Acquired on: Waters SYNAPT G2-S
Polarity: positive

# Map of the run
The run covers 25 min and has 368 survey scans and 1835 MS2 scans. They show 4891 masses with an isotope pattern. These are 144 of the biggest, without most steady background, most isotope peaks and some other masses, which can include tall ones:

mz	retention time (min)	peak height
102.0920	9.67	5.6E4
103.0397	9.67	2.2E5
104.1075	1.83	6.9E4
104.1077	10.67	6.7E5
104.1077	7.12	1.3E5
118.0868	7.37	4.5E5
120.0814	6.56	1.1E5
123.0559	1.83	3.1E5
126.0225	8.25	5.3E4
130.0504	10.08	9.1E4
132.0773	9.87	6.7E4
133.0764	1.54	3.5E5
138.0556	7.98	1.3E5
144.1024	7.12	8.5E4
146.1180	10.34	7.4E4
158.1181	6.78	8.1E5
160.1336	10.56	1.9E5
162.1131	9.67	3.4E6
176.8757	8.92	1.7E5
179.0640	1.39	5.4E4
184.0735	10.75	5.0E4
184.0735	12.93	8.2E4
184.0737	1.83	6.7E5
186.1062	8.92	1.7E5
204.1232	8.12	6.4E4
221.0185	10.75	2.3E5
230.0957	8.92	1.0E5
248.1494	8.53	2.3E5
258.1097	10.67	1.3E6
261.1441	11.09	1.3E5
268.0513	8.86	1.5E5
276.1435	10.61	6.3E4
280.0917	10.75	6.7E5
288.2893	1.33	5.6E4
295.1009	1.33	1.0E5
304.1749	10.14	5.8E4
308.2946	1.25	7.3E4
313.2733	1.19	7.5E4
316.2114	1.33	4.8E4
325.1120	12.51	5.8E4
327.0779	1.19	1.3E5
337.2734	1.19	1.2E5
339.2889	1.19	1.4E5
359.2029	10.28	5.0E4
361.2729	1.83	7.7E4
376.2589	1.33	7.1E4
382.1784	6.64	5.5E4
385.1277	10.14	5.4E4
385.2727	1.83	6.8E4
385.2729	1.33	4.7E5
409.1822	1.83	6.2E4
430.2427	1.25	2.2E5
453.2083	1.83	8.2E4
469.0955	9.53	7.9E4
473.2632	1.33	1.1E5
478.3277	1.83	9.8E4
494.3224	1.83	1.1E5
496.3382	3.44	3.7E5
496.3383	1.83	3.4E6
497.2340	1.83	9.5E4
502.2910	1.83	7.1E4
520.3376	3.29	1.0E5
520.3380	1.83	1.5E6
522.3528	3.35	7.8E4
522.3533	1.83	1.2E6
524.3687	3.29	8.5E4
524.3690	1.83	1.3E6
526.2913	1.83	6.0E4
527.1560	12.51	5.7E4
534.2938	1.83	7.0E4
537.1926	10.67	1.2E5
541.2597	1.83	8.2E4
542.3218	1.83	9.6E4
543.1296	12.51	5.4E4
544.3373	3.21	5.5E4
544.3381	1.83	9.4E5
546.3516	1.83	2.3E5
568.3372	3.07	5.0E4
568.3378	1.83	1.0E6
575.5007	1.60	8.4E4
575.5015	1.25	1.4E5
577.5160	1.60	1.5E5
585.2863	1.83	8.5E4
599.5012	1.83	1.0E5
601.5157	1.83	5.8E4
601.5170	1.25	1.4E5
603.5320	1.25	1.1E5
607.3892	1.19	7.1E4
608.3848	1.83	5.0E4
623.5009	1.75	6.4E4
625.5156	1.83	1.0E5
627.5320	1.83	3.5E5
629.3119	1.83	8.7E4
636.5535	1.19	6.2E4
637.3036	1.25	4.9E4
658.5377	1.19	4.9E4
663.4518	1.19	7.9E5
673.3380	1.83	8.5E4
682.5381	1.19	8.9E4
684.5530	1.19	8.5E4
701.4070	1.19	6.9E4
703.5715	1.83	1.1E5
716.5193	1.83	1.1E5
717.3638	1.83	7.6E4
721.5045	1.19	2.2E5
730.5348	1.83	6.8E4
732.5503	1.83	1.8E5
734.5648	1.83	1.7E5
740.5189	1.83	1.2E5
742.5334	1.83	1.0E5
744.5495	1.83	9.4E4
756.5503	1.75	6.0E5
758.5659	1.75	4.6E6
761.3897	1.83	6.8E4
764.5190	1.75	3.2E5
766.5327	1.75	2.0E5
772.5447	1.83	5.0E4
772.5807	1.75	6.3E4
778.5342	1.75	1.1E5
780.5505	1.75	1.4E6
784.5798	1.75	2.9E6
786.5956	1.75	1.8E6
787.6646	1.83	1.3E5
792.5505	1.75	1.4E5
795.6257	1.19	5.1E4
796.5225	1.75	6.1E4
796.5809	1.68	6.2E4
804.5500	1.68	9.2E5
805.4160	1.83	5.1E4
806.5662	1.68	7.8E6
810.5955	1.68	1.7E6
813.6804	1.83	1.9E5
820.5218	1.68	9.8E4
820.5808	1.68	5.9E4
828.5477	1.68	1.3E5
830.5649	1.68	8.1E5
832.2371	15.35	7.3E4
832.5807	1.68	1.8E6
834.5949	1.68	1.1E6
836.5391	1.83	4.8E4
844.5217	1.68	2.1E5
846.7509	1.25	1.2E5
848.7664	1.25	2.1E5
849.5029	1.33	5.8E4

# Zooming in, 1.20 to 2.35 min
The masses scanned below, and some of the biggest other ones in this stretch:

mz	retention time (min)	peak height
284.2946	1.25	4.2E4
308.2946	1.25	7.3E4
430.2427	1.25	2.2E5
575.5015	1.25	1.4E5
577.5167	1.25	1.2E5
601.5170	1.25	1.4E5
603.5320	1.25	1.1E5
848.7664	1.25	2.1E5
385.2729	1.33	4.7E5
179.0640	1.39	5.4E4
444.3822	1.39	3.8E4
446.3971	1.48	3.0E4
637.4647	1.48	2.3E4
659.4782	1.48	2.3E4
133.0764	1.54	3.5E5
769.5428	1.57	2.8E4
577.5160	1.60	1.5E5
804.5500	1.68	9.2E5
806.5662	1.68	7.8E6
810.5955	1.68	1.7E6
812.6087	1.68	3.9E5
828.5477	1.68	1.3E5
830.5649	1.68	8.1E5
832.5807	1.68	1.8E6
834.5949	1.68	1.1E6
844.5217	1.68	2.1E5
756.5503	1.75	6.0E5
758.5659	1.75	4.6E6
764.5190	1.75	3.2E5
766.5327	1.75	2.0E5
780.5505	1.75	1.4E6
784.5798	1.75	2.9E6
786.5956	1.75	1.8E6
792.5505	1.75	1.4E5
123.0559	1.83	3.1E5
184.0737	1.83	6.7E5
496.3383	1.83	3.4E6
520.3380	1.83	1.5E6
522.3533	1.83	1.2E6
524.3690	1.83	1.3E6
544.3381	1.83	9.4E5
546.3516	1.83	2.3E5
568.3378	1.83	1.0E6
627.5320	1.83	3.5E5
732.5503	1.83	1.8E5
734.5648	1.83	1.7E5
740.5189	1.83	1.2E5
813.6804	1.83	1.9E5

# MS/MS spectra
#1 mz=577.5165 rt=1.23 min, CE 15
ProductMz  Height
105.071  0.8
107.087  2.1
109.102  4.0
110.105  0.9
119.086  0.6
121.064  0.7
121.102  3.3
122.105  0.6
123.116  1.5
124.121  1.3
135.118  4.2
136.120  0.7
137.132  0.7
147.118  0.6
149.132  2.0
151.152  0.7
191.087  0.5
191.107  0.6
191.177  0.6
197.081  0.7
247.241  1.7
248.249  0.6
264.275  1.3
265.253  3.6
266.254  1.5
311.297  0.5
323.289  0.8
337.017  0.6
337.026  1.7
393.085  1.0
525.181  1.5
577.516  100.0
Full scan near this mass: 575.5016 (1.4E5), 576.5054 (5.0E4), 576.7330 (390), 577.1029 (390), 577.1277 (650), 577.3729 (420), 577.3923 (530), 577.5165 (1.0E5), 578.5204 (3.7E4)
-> Ion formula probably C37H69O4+.
Peak formulas, by exact mass:
  m/z 105.071 C8H9+
  m/z 107.087 C8H11+
  m/z 109.102 C8H13+
  m/z 119.086 C9H11+
  m/z 121.064 C8H9O+
  m/z 121.102 C9H13+
  m/z 123.116 C9H15+
  m/z 135.118 C10H15+
  m/z 137.132 C10H17+
  m/z 147.118 C11H15+
  m/z 149.132 C11H17+
  m/z 191.107 C12H15O2+
  m/z 197.081 C10H13O4+
  m/z 247.241 C18H31+
  m/z 265.253 C18H33O+
  m/z 311.297 C20H39O2+
  m/z 577.516 C37H69O4+ precursor

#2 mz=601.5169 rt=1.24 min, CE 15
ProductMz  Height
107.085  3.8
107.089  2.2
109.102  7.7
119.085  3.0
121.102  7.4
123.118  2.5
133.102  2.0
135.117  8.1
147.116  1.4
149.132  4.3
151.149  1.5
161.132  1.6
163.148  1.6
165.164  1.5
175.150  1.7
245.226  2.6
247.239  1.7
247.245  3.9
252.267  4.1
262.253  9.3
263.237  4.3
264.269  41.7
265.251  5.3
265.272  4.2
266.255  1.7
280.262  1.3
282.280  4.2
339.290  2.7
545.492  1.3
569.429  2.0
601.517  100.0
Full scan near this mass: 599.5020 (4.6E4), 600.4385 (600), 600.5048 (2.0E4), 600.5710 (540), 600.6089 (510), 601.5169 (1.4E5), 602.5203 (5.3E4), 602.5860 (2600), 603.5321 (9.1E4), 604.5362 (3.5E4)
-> Tentative formulas, best first: C34H69N2O6+, score 0.13. By mass alone: 149.132 C11H17+, 135.117 C10H15+, 123.118 C9H15+, 121.102 C9H13+, 119.085 C9H11+, 109.102 C8H13+, 107.085 C8H11+.

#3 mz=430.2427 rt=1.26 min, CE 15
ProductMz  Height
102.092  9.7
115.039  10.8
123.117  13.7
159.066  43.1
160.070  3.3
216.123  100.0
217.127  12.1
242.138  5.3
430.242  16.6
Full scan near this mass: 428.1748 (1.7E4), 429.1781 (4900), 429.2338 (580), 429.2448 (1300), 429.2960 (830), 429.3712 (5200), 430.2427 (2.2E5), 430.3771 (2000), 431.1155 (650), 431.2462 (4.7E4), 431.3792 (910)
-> Tentatively COC(=O)CCC(=O)OCCN1C(C)(C)CC(OC(=O)CCC(=O)OC)CC1(C)C (C21H35NO8, [M+H]+).
Peak formulas, by exact mass:
  m/z 102.092 C5H12NO+
  m/z 115.039 C5H7O3+
  m/z 123.117 C9H15+
  m/z 159.066 C7H11O4+
  m/z 216.123 C10H18NO4+
  m/z 242.138 C12H20NO4+ loss of C9H16O4
  m/z 430.242 C21H36NO8+ precursor
Possible structures for C21H35NO8 [M+H]+ (probability):
  0.53 COC(=O)CCC(=O)OCCN1C(C)(C)CC(OC(=O)CCC(=O)OC)CC1(C)C
  0.47 none of these

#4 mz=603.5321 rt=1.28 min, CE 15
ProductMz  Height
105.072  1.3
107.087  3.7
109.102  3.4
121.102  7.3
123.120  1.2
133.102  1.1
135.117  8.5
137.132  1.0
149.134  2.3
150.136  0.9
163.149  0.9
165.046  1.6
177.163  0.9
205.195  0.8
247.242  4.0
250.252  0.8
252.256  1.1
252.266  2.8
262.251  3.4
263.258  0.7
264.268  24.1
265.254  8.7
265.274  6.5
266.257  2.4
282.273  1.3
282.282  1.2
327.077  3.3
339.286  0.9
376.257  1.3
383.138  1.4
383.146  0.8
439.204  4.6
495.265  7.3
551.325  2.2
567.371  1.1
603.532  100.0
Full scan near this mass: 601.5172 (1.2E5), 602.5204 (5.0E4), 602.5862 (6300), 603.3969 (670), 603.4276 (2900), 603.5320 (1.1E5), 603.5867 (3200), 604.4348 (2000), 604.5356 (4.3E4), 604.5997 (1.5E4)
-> By mass alone: 135.117 C10H15+, 121.102 C9H13+, 109.102 C8H13+.

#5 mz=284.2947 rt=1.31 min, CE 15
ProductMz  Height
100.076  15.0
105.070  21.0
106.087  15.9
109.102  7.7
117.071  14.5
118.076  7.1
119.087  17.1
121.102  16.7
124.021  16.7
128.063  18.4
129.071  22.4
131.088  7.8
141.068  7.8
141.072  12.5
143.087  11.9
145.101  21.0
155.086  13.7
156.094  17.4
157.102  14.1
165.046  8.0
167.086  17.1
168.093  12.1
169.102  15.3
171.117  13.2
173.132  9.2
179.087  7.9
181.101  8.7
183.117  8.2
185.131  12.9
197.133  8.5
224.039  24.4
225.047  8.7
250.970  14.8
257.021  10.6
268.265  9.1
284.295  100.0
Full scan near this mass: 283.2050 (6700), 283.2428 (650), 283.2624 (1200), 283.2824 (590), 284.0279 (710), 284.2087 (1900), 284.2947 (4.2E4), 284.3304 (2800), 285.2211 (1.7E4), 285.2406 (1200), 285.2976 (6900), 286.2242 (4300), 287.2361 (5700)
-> Ion formula probably C18H38NO+. This spectrum alone may not be enough to confirm it.

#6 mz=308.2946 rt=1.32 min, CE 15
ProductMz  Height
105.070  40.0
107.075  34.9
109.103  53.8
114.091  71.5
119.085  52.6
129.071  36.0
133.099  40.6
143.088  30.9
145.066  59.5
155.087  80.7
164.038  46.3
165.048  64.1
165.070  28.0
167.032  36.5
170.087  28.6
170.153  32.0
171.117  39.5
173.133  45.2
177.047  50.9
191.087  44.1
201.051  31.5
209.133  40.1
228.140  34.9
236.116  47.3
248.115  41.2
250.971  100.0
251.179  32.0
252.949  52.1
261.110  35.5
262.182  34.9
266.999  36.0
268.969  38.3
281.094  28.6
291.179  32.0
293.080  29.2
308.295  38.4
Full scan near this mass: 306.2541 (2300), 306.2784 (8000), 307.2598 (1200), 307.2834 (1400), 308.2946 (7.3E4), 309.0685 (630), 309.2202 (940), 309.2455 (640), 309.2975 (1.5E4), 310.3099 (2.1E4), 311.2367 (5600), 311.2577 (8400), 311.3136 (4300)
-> Ion formula probably C20H38NO+. This scan alone may not settle the call. Some main peaks are unassigned, so the spectrum may be mixed.

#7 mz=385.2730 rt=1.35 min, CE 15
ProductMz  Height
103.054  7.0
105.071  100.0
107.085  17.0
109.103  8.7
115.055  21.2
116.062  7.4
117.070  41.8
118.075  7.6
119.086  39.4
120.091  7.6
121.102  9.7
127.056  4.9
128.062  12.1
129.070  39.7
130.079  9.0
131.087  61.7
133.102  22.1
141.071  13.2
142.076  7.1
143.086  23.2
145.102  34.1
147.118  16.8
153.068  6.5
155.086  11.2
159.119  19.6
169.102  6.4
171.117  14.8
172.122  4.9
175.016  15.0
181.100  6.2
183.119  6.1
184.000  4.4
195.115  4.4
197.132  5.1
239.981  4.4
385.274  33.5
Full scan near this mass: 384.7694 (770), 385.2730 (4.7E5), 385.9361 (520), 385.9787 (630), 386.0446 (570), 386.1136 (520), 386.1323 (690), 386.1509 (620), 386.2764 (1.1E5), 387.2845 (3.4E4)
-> Level 4: C25H37O3+.
Peak formulas, by exact mass:
  m/z 103.054 C8H7+
  m/z 105.071 C8H9+
  m/z 107.085 C8H11+
  m/z 115.055 C9H7+
  m/z 117.070 C9H9+
  m/z 119.086 C9H11+
  m/z 121.102 C9H13+
  m/z 128.062 C10H8+•
  m/z 129.070 C10H9+
  m/z 131.087 C10H11+
  m/z 133.102 C10H13+
  m/z 141.071 C11H9+
  m/z 143.086 C11H11+
  m/z 145.102 C11H13+
  m/z 147.118 C11H15+
  m/z 155.086 C12H11+
  m/z 169.102 C13H13+
  m/z 171.117 C13H15+
  m/z 197.132 C15H17+ loss of C10H20O3
  m/z 385.274 C25H37O3+ precursor

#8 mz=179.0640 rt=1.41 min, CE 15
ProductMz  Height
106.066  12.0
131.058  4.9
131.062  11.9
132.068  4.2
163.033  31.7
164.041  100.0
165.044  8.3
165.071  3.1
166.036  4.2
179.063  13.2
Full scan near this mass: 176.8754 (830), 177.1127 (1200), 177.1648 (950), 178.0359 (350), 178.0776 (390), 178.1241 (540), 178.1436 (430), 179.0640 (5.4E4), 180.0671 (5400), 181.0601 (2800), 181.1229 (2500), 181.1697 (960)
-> Ion formula probably C9H11N2S+.
Peak formulas, by exact mass:
  m/z 106.066 C7H8N+ loss of C2H3NS
  m/z 163.033 C8H7N2S+ loss of CH4
  m/z 164.041 C8H8N2S+•
  m/z 179.063 C9H11N2S+ precursor

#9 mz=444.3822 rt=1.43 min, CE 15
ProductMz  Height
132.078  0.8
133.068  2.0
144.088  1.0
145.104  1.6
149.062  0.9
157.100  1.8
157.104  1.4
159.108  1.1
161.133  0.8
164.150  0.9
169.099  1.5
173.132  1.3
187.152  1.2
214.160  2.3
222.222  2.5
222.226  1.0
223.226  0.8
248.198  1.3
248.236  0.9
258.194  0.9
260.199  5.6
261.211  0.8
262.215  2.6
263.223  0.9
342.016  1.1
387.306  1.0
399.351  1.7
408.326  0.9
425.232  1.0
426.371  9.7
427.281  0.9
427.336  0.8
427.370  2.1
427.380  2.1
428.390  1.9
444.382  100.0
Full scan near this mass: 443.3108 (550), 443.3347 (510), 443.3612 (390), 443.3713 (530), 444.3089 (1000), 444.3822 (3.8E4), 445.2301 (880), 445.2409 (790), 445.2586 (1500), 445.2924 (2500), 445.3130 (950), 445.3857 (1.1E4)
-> Ion formula probably C29H50NO2+.

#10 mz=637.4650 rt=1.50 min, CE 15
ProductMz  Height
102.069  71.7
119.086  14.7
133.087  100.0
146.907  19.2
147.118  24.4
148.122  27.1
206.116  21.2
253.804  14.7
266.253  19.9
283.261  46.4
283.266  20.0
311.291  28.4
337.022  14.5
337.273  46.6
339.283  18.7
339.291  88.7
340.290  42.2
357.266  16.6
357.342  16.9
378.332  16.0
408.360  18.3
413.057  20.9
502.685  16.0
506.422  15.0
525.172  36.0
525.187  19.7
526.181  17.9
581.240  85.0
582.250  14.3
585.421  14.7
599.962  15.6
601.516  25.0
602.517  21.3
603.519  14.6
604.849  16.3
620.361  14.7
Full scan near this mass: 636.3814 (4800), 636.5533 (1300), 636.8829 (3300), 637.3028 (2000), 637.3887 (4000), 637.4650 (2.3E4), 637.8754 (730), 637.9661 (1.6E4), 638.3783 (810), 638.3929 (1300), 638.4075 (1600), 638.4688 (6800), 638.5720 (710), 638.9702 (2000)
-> By mass alone: 147.118 C11H15+, 119.086 C9H11+. The spectrum may be mixed.

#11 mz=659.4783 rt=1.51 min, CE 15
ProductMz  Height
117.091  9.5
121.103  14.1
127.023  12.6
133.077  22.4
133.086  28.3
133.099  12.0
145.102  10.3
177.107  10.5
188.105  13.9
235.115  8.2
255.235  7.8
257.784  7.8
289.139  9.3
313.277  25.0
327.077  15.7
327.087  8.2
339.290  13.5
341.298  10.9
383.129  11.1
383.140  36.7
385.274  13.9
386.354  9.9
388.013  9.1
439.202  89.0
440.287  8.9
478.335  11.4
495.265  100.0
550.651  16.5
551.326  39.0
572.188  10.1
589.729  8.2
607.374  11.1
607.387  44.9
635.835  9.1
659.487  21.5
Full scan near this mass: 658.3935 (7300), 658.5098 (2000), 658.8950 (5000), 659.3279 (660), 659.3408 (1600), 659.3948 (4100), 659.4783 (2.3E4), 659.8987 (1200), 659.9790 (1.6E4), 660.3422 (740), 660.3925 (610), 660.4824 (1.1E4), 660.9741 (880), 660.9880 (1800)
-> By mass alone: 145.102 C11H13+, 121.103 C9H13+. The spectrum may be mixed.

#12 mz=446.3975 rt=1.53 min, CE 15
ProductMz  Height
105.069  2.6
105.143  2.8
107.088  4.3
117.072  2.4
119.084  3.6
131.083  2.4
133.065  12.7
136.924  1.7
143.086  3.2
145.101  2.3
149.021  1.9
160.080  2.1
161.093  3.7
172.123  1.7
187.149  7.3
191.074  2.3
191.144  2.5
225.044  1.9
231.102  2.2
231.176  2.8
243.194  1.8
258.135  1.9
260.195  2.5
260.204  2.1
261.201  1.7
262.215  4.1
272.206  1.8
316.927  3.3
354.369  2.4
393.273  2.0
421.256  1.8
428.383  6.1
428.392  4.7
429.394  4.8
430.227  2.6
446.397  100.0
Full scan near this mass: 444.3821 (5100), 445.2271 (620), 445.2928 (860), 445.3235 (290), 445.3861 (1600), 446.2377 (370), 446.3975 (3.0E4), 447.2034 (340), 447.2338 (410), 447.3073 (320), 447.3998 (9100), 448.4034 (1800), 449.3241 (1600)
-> Ion formula probably C29H52NO2+.

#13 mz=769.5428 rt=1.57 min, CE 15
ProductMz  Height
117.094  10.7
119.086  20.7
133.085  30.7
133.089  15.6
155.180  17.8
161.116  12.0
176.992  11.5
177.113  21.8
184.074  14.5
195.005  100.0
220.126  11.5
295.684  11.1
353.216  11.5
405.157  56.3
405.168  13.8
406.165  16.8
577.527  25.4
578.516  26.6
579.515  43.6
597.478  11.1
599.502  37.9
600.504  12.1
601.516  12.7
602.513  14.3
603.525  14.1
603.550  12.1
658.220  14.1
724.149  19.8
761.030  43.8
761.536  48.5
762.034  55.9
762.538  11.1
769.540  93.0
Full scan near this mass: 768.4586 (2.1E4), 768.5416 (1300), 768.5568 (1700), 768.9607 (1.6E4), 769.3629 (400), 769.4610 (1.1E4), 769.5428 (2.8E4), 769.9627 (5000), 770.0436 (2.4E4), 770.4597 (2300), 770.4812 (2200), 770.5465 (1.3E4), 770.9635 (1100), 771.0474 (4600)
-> By mass alone: 155.180 C11H23+, 119.086 C9H11+. The spectrum may be mixed.

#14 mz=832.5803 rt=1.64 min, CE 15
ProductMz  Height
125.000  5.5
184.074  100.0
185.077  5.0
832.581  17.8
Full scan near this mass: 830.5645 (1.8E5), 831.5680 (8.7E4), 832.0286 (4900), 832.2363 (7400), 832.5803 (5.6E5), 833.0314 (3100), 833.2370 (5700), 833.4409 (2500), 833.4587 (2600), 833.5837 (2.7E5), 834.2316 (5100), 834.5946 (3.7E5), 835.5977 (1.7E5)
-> Ion formula C46H84NNaO8P+; adduct and structure open. This ion alone may not settle the call.

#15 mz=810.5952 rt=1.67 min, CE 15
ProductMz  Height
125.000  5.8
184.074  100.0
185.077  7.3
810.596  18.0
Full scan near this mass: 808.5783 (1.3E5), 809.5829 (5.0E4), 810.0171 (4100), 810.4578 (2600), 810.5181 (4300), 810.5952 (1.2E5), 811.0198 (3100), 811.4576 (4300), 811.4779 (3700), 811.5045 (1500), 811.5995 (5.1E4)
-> Lipid: PC 38:4 (C46H84NO8P, [M+H]+).
Peak formulas, by exact mass:
  m/z 125.000 C2H6O4P+
  m/z 184.074 C5H15NO4P+
  m/z 810.596 C46H85NO8P+ precursor

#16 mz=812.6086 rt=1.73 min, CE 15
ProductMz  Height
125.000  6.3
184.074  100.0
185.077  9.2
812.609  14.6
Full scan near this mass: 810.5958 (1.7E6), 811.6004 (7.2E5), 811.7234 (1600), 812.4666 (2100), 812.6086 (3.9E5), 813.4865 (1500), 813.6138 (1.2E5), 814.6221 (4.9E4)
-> [M+H]+ of PC 38:3, C46H86NO8P. This scan alone may not settle the call.
Peak formulas, by exact mass:
  m/z 125.000 C2H6O4P+
  m/z 184.074 C5H15NO4P+

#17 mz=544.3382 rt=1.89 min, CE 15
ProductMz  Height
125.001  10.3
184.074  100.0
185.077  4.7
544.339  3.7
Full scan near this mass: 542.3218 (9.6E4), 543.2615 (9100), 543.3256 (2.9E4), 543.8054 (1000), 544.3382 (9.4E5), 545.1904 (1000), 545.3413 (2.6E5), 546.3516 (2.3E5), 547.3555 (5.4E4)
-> Likely formula C28H50NO7P ([M+H]+, ion C28H51NO7P+).
Peak formulas, by exact mass:
  m/z 125.001 C2H6O4P+
  m/z 184.074 C5H15NO4P+
  m/z 544.339 C28H51NO7P+ precursor

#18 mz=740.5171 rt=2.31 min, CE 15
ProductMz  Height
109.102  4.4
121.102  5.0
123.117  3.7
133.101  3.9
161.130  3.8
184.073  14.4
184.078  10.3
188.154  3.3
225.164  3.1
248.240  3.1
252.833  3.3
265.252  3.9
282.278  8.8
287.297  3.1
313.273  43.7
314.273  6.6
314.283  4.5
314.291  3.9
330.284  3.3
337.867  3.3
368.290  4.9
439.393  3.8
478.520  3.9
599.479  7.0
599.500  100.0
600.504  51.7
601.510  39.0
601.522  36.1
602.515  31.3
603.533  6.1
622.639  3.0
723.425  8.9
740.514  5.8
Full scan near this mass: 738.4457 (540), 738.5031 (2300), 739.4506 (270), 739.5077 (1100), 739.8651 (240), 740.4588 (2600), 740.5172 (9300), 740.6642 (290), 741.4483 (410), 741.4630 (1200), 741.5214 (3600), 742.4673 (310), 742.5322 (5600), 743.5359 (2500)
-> Ion formula C41H75NO8P+; adduct and structure open.
Peak formulas, by exact mass:
  m/z 109.102 C8H13+
  m/z 121.102 C9H13+
  m/z 184.073 C5H15NO4P+
  m/z 282.278 C18H36NO+
  m/z 313.273 C19H37O3+
  m/z 314.283 C22H36N+
  m/z 599.479 C35H68O5P+ loss of C6H7NO3
  m/z 601.522 C39H69O4+ loss of C2H6NO4P
  m/z 602.515 C38H68NO4+ loss of C3H7O4P
  m/z 603.533 C39H71O4+ loss of C2H4NO4P

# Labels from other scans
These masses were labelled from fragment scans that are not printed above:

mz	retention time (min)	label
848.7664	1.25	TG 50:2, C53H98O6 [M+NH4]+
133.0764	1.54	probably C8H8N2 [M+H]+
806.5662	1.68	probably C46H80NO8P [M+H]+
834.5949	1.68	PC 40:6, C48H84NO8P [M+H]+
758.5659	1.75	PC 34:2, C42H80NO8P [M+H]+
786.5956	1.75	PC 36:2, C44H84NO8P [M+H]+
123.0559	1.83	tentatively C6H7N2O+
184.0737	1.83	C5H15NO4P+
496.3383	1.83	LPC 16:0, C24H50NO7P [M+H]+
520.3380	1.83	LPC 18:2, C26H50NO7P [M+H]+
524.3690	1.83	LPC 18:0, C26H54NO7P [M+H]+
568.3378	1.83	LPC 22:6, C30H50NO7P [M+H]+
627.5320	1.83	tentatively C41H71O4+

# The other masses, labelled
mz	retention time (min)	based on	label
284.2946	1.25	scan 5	tentatively C18H38NO+
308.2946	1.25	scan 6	tentatively C20H38NO+ (the spectrum may be mixed)
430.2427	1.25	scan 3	tentatively COC(=O)CCC(=O)OCCN1C(C)(C)CC(OC(=O)CCC(=O)OC)CC1(C)C, C21H35NO8 [M+H]+, usually a lab contaminant
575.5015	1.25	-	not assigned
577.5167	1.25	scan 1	tentatively C37H69O4+
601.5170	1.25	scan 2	not assigned
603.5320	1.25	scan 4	not assigned
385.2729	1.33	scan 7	C25H37O3+
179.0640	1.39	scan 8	tentatively C9H11N2S+
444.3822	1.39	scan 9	tentatively C29H50NO2+
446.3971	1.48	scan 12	tentatively C29H52NO2+
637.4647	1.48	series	probably a PEG-type polymer or detergent, one of a series 44.026 Da apart in neutral mass
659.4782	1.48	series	probably a PEG-type polymer or detergent, one of a series 44.026 Da apart in neutral mass
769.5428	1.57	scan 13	not assigned
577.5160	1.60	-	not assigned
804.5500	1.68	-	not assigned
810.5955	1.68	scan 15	PC 38:4, C46H84NO8P [M+H]+
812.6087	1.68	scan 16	likely PC 38:3, C46H86NO8P [M+H]+
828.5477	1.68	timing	probably [M+Na]+ of the molecule that gives 806.5662 (C46H80NO8P)
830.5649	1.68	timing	probably [M+2Na-H]+ of the molecule that gives 786.5956 (PC 36:2)
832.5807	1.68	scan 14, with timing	probably [M+Na]+ of the molecule that gives 810.5955 (PC 38:4)
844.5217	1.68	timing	probably [M+K]+ of the molecule that gives 806.5662 (C46H80NO8P)
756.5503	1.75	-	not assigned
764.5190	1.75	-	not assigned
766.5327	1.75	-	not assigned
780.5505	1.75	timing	probably [M+Na]+ of the molecule that gives 758.5659 (PC 34:2)
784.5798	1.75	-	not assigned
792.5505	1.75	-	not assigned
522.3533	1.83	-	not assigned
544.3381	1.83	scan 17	probably C28H50NO7P [M+H]+
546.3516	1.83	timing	probably [M+Na]+ of the molecule that gives 524.3690 (LPC 18:0)
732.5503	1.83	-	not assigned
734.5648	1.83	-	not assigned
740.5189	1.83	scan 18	C41H75NO8P+
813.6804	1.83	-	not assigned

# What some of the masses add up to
- At 1.68 min, 2 masses probably come from one molecule, PC 38:4 (C46H84NO8P): 810.5955 [M+H]+ and 832.5807 [M+Na]+.
- At 1.68 min, 3 masses probably come from one molecule, C46H80NO8P: 806.5662 [M+H]+, 828.5477 [M+Na]+ and 844.5217 [M+K]+.
- At 1.75 min, 2 masses probably come from one molecule, PC 34:2 (C42H80NO8P): 758.5659 [M+H]+ and 780.5505 [M+Na]+.
- At 1.75 min, 2 masses probably come from one molecule, PC 36:2 (C44H84NO8P): 786.5956 [M+H]+ and 830.5649 [M+2Na-H]+.
- At 1.83 min, 2 masses probably come from one molecule, LPC 18:0 (C26H54NO7P): 524.3690 [M+H]+ and 546.3516 [M+Na]+.